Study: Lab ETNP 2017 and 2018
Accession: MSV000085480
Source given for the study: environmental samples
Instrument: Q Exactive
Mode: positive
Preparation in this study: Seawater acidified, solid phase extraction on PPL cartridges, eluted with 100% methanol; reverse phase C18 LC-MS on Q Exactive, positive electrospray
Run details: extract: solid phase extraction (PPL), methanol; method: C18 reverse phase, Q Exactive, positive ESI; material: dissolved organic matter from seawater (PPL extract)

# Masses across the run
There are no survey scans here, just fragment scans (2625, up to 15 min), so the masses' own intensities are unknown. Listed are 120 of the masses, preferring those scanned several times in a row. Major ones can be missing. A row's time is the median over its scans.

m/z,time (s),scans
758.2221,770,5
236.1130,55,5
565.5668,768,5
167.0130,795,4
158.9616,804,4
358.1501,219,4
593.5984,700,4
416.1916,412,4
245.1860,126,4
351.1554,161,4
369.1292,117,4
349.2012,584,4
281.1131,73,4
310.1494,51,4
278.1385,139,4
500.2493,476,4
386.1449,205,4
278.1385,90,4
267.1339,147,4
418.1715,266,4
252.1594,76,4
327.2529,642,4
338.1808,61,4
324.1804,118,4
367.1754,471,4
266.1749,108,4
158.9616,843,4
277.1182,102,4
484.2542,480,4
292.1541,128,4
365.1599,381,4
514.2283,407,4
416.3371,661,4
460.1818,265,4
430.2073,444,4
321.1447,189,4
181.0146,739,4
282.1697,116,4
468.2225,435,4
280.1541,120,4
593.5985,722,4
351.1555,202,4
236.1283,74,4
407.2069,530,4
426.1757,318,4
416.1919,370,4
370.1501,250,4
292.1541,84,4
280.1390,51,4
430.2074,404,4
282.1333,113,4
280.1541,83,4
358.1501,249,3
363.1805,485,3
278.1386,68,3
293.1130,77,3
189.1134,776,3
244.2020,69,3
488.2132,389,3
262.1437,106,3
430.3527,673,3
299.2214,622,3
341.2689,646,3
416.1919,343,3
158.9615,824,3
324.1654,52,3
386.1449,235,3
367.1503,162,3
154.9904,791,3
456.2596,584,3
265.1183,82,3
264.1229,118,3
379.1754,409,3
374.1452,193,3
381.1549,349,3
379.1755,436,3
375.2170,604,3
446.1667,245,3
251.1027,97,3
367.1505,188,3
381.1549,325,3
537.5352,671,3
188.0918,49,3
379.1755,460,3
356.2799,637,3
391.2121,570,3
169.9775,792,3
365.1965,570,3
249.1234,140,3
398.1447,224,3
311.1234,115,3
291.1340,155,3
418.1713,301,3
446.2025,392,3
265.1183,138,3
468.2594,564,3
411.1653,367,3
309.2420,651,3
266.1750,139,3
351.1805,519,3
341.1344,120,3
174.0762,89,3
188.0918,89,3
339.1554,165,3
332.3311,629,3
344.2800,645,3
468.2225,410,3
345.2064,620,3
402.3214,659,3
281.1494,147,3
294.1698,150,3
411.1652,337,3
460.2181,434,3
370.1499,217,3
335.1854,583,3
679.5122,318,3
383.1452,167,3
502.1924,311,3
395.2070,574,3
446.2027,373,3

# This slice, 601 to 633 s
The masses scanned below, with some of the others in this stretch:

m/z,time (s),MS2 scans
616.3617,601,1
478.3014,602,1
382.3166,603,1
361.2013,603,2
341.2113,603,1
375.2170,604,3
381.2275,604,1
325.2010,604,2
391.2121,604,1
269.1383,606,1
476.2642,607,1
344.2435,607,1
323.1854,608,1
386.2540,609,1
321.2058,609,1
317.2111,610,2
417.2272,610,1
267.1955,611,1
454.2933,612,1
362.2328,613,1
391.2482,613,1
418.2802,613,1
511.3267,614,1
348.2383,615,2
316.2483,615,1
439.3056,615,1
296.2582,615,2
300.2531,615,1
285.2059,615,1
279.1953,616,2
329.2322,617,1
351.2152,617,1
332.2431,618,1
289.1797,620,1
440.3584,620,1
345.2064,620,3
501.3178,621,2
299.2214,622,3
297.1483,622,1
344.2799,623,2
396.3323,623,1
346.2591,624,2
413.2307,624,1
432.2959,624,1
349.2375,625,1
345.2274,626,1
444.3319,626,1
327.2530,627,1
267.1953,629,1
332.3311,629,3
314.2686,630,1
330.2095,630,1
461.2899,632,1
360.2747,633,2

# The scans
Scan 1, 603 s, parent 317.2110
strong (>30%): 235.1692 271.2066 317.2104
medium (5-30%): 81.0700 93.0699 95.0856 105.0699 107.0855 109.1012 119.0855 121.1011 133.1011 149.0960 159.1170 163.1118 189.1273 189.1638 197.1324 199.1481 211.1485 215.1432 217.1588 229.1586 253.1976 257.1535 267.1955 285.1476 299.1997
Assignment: Fragments: 235.1692 C15H23O2+, 215.1432 C15H19O+. Composition C20H29O3+; not identified further. (p = 1.00).
Candidates, with the chance of each:
CC(C)C1(O)C=C2C(=O)CC3C(C)(C(=O)O)CCCC3(C)C2CC1 as [M+H-H2O]+, p=8%
C=CC1(C)CC2CCC3C(C)(C(=O)O)CCCC3(C)C2=CC1=O as [M+H]+, p=5%
C=CC1(C)CCC2=C(CCC3C(C)(C(=O)O)CCCC23C)C1=O as [M+H]+, p=4%
none of these, p=83%

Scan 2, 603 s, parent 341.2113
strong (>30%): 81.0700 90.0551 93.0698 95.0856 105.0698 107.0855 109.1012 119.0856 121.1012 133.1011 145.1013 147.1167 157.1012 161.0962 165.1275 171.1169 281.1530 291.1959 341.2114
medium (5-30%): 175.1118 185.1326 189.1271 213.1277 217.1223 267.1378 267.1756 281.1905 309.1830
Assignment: Fragment formulas: 291.1959 C18H27O3+, 165.1275 C11H17O+, 109.1012 C8H13+, 81.0700 C6H9+. Composition C22H29O3+; not identified further. (p = 0.98)

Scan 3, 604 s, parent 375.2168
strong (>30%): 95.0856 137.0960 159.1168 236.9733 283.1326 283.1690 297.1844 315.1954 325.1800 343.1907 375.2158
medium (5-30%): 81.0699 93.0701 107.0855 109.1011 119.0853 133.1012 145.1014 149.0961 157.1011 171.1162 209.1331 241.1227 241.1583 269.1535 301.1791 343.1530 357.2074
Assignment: Fragment formulas: 343.1907 C21H27O4+, 283.1690 C19H23O2+, 137.0960 C9H13O+. Composition C22H31O5+; not identified further. (p = 1.00)

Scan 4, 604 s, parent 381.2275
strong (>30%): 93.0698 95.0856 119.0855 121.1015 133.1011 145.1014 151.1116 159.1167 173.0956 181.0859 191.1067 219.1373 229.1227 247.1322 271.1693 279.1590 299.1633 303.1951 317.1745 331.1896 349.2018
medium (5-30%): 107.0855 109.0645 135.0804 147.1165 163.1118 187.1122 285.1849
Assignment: Neutral losses: CH4O to 349.2018. Formula candidates: C21H33O6+ 0.88. If C21H33O6+: assigned product ions: 349.2018 C20H29O5+, 331.1896 C20H27O4+, 271.1693 C18H23O2+, 191.1067 C12H15O2+.

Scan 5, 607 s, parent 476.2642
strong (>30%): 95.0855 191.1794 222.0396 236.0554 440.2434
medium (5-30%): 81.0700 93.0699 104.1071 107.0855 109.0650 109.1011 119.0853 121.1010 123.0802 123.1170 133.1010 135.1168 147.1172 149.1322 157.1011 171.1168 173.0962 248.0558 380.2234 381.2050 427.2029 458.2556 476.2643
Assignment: Fragments: 440.2434 C26H34NO5+, 236.0554 C11H10NO5+, 222.0396 C10H8NO5+, 191.1794 C14H23+. Ion C26H38NO7+, likely [M+H]+ of C26H37NO7; structure open. (p = 0.90)

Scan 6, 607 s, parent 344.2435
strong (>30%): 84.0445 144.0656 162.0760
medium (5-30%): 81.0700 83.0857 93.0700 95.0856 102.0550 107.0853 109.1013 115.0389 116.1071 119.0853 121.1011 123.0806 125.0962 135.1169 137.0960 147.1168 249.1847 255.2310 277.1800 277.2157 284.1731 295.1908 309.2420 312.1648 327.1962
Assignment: Peaks explained: 162.0760 C6H12NO4+, 144.0656 C6H10NO3+, 109.1013 C8H13+, 102.0550 C4H8NO2+, 95.0856 C7H11+, 84.0445 C4H6NO+. Ion C18H34NO5+, likely [M+H]+ of C18H33NO5; structure open. (p = 0.89).
Candidates for C18H33NO5 [M+H]+, with the chance of each:
4-(dodecanoylamino)-5-methoxy-5-oxopentanoic acid, CCCCCCCCCCCC(=O)NC(CCC(=O)O)C(=O)OC, p=11%
none of these, p=89%

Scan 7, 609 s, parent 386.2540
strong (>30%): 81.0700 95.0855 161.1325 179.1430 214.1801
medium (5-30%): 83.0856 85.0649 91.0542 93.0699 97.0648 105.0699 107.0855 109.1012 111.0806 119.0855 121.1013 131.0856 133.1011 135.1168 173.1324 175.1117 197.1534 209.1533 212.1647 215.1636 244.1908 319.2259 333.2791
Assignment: Fragment formulas: 214.1801 C12H24NO2+, 95.0855 C7H11+. Tentative composition C20H36NO6+. (p = 0.83)

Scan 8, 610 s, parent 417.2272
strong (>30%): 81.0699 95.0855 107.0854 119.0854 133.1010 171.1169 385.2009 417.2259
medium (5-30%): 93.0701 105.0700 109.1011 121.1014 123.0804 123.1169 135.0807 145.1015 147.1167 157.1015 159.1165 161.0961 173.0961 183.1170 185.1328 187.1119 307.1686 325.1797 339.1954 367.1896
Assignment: Assigned product ions: 133.1010 C10H13+, 107.0854 C8H11+, 81.0699 C6H9+. Composition C24H33O6+; not identified further. (p = 1.00)

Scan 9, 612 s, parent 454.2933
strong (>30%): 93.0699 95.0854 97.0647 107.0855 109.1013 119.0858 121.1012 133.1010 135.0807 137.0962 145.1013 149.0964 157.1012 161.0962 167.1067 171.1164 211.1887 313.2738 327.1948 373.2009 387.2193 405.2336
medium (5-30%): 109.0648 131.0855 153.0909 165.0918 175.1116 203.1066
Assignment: Assigned product ions: 133.1010 C10H13+, 119.0858 C9H11+, 107.0855 C8H11+. Fragments are those of a lysophosphatidylethanolamine. Mass fits LPE 16:0, C21H44NO7P, as [M+H]+. Branching and the place of the chain on the backbone are not determined.

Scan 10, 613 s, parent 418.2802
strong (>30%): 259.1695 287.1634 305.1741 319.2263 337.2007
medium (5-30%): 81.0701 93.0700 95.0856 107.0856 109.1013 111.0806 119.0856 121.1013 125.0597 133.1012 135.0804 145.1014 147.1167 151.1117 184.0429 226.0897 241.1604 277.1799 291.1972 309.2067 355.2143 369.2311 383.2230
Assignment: Assigned product ions: 337.2007 C19H29O5+, 305.1741 C18H25O4+, 287.1634 C18H23O3+. Ion C21H40NO7+, likely [M+NH4]+ of C21H36O7; structure open. (p = 0.94)

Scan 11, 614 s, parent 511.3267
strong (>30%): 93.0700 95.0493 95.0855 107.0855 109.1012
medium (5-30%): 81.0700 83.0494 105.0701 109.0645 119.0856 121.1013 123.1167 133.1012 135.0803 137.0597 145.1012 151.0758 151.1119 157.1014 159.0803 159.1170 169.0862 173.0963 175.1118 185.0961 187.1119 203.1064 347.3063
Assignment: Peaks explained: 109.1012 C8H13+, 107.0855 C8H11+. Ion C28H47O8+, likely [M+H]+ of C28H46O8; structure open. (p = 0.88)

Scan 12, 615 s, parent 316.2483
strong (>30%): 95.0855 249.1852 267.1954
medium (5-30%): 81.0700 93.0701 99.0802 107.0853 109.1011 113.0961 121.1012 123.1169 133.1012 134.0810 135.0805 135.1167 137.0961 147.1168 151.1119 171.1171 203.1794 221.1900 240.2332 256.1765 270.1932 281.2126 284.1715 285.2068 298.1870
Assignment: Assigned ions: 267.1954 C16H27O3+, 249.1852 C16H25O2+, 151.1119 C10H15O+, 95.0855 C7H11+. Ion C17H34NO4+, likely [M+NH4]+ of C17H30O4; structure open. (p = 0.96)

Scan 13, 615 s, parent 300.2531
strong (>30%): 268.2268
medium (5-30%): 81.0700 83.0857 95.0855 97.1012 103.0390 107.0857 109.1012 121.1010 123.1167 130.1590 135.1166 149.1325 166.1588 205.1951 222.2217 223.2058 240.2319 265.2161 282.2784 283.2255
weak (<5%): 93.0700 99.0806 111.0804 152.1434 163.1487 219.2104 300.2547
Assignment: Assigned ions: 268.2268 C16H30NO2+, 265.2161 C17H29O2+, 95.0855 C7H11+, 81.0700 C6H9+. Composition C17H34NO3+; not identified further. (p = 1.00)

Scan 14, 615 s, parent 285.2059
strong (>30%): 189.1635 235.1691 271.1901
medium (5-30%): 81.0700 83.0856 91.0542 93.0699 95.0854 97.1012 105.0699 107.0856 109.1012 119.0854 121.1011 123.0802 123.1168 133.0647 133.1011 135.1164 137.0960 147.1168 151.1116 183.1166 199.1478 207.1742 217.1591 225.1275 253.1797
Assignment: Peaks explained: 271.1901 C15H27O4+, 235.1691 C15H23O2+. Ion C16H29O4+, likely [M+H]+ of C16H28O4; structure open. (p = 0.90)

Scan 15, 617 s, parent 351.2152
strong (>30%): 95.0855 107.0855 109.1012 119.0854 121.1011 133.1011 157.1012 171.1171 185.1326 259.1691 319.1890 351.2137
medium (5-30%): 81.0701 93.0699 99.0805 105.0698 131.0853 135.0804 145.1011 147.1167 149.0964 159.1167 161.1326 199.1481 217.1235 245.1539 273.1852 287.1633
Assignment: Neutral losses: CH4O to 319.1890. Peaks explained: 171.1171 C13H15+, 107.0855 C8H11+, 95.0855 C7H11+. Composition C20H31O5+; not identified further. (p = 1.00)

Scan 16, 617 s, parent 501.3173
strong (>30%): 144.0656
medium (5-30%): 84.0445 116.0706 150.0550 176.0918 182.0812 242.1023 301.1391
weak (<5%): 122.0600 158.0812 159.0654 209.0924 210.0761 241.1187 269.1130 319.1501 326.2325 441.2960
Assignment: Assigned ions: 301.1391 C13H21N2O6+, 182.0812 C9H12NO3+, 176.0918 C7H14NO4+, 144.0656 C6H10NO3+, 116.0706 C5H10NO2+, 84.0445 C4H6NO+. Ion C25H45N2O8+, likely [M+H]+ of C25H44N2O8; structure open. (p = 0.99).
Candidates for C25H44N2O8 [M+H]+, with the chance of each:
CCCCCCCCCCCC(=O)NC(CCC(=O)NC(CCC(=O)OC)C(=O)OC)C(=O)OC (in silico), p=17%
none of these, p=83%

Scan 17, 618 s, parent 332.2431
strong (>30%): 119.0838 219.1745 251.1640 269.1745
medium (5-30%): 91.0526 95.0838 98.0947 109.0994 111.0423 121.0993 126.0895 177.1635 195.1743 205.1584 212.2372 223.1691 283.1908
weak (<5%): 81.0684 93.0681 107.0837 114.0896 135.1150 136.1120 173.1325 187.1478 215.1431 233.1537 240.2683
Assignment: Peaks explained: 283.1908 C16H27O4+, 269.1745 C15H25O4+, 251.1640 C15H23O3+, 223.1691 C14H23O2+, 219.1745 C15H23O+, 195.1743 C13H23O+. Ion C17H34NO5+, likely [M+NH4]+ of C17H30O5; structure open. (p = 0.84)

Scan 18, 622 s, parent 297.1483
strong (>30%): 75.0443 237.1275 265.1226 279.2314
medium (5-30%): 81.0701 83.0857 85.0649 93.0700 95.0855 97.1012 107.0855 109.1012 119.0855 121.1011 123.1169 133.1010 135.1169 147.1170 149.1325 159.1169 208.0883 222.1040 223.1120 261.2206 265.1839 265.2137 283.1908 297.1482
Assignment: Fragments: 265.1226 C18H17O2+, 237.1275 C17H17O+, 109.1012 C8H13+, 95.0855 C7H11+, 81.0701 C6H9+, 75.0443 C3H7O2+. Composition C19H21O3+; not identified further. (p = 1.00)

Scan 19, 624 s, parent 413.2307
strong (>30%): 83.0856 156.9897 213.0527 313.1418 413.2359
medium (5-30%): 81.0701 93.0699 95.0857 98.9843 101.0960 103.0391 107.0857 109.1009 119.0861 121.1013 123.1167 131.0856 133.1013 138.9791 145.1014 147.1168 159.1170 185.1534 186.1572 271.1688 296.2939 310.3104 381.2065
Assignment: By mass alone: 121.1013 C9H13+, 107.0857 C8H11+, 95.0857 C7H11+, 83.0856 C6H11+, 81.0701 C6H9+. Formula candidates: C18H38O8P+ 0.14.

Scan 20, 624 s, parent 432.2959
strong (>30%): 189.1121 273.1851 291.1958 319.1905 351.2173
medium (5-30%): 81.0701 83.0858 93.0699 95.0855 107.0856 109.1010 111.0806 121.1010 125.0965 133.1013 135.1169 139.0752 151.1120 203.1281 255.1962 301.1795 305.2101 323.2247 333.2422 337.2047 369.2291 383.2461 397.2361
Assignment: Peaks explained: 351.2173 C20H31O5+, 333.2422 C21H33O3+, 319.1905 C19H27O4+, 301.1795 C19H25O3+, 189.1121 C9H17O4+, 139.0752 C8H11O2+. Tentative composition C22H42NO7+. (p = 0.55)

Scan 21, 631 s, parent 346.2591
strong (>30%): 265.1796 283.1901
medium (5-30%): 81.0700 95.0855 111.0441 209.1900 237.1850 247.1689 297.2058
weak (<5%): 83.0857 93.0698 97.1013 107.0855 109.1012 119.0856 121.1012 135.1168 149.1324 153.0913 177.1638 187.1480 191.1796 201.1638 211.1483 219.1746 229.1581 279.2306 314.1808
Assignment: Assigned product ions: 297.2058 C17H29O4+, 283.1901 C16H27O4+, 265.1796 C16H25O3+, 237.1850 C15H25O2+, 209.1900 C14H25O+, 111.0441 C6H7O2+. Ion C18H36NO5+, likely [M+NH4]+ of C18H32O5; structure open. (p = 0.99)

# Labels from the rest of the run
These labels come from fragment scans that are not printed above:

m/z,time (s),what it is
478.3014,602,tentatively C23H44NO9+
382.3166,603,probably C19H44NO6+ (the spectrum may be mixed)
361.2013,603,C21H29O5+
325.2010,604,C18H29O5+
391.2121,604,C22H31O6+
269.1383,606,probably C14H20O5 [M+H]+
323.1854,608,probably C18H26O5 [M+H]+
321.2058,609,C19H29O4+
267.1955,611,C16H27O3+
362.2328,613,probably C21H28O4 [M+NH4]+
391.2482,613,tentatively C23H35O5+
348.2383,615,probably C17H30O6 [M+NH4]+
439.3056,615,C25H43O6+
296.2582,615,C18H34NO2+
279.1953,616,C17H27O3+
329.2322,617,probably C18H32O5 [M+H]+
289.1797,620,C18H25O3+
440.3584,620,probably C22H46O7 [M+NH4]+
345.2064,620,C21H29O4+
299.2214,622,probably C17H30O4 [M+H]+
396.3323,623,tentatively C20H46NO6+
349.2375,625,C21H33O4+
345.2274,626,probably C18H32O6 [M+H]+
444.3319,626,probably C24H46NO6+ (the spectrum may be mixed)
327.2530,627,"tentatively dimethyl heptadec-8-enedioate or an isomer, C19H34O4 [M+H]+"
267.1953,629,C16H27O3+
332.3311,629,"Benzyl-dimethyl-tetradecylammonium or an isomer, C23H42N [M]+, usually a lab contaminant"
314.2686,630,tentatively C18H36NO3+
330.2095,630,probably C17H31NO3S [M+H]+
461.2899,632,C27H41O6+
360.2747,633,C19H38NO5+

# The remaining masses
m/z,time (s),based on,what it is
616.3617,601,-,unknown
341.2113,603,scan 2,C22H29O3+
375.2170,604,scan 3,C22H31O5+
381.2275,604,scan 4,unknown
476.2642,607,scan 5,probably C26H37NO7 [M+H]+
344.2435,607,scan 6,probably C18H33NO5 [M+H]+
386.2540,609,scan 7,tentatively C20H36NO6+
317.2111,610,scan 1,C20H29O3+
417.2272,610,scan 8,C24H33O6+
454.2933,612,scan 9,"LPE 16:0, C21H44NO7P [M+H]+"
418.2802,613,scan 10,probably C21H36O7 [M+NH4]+
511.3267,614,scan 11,probably C28H46O8 [M+H]+
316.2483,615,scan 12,probably C17H30O4 [M+NH4]+
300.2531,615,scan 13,C17H34NO3+
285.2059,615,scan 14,probably C16H28O4 [M+H]+
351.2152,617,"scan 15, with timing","C20H31O5+, though it may just be [M+Na]+ of the molecule that gives 329.2322 (C18H32O5)"
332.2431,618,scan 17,probably C17H30O5 [M+NH4]+
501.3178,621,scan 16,probably C25H44N2O8 [M+H]+
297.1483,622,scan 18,C19H21O3+
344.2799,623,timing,probably [M+NH4]+ of the molecule that gives 327.2530 (tentatively dimethyl heptadec-8-enedioate or an isomer)
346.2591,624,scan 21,probably C18H32O5 [M+NH4]+
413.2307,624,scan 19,unknown
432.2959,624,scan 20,tentatively C22H42NO7+

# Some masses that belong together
- At 627 s, 2 masses probably come from one molecule, tentatively dimethyl heptadec-8-enedioate or an isomer (C19H34O4): 327.2530 [M+H]+ and 344.2799 [M+NH4]+.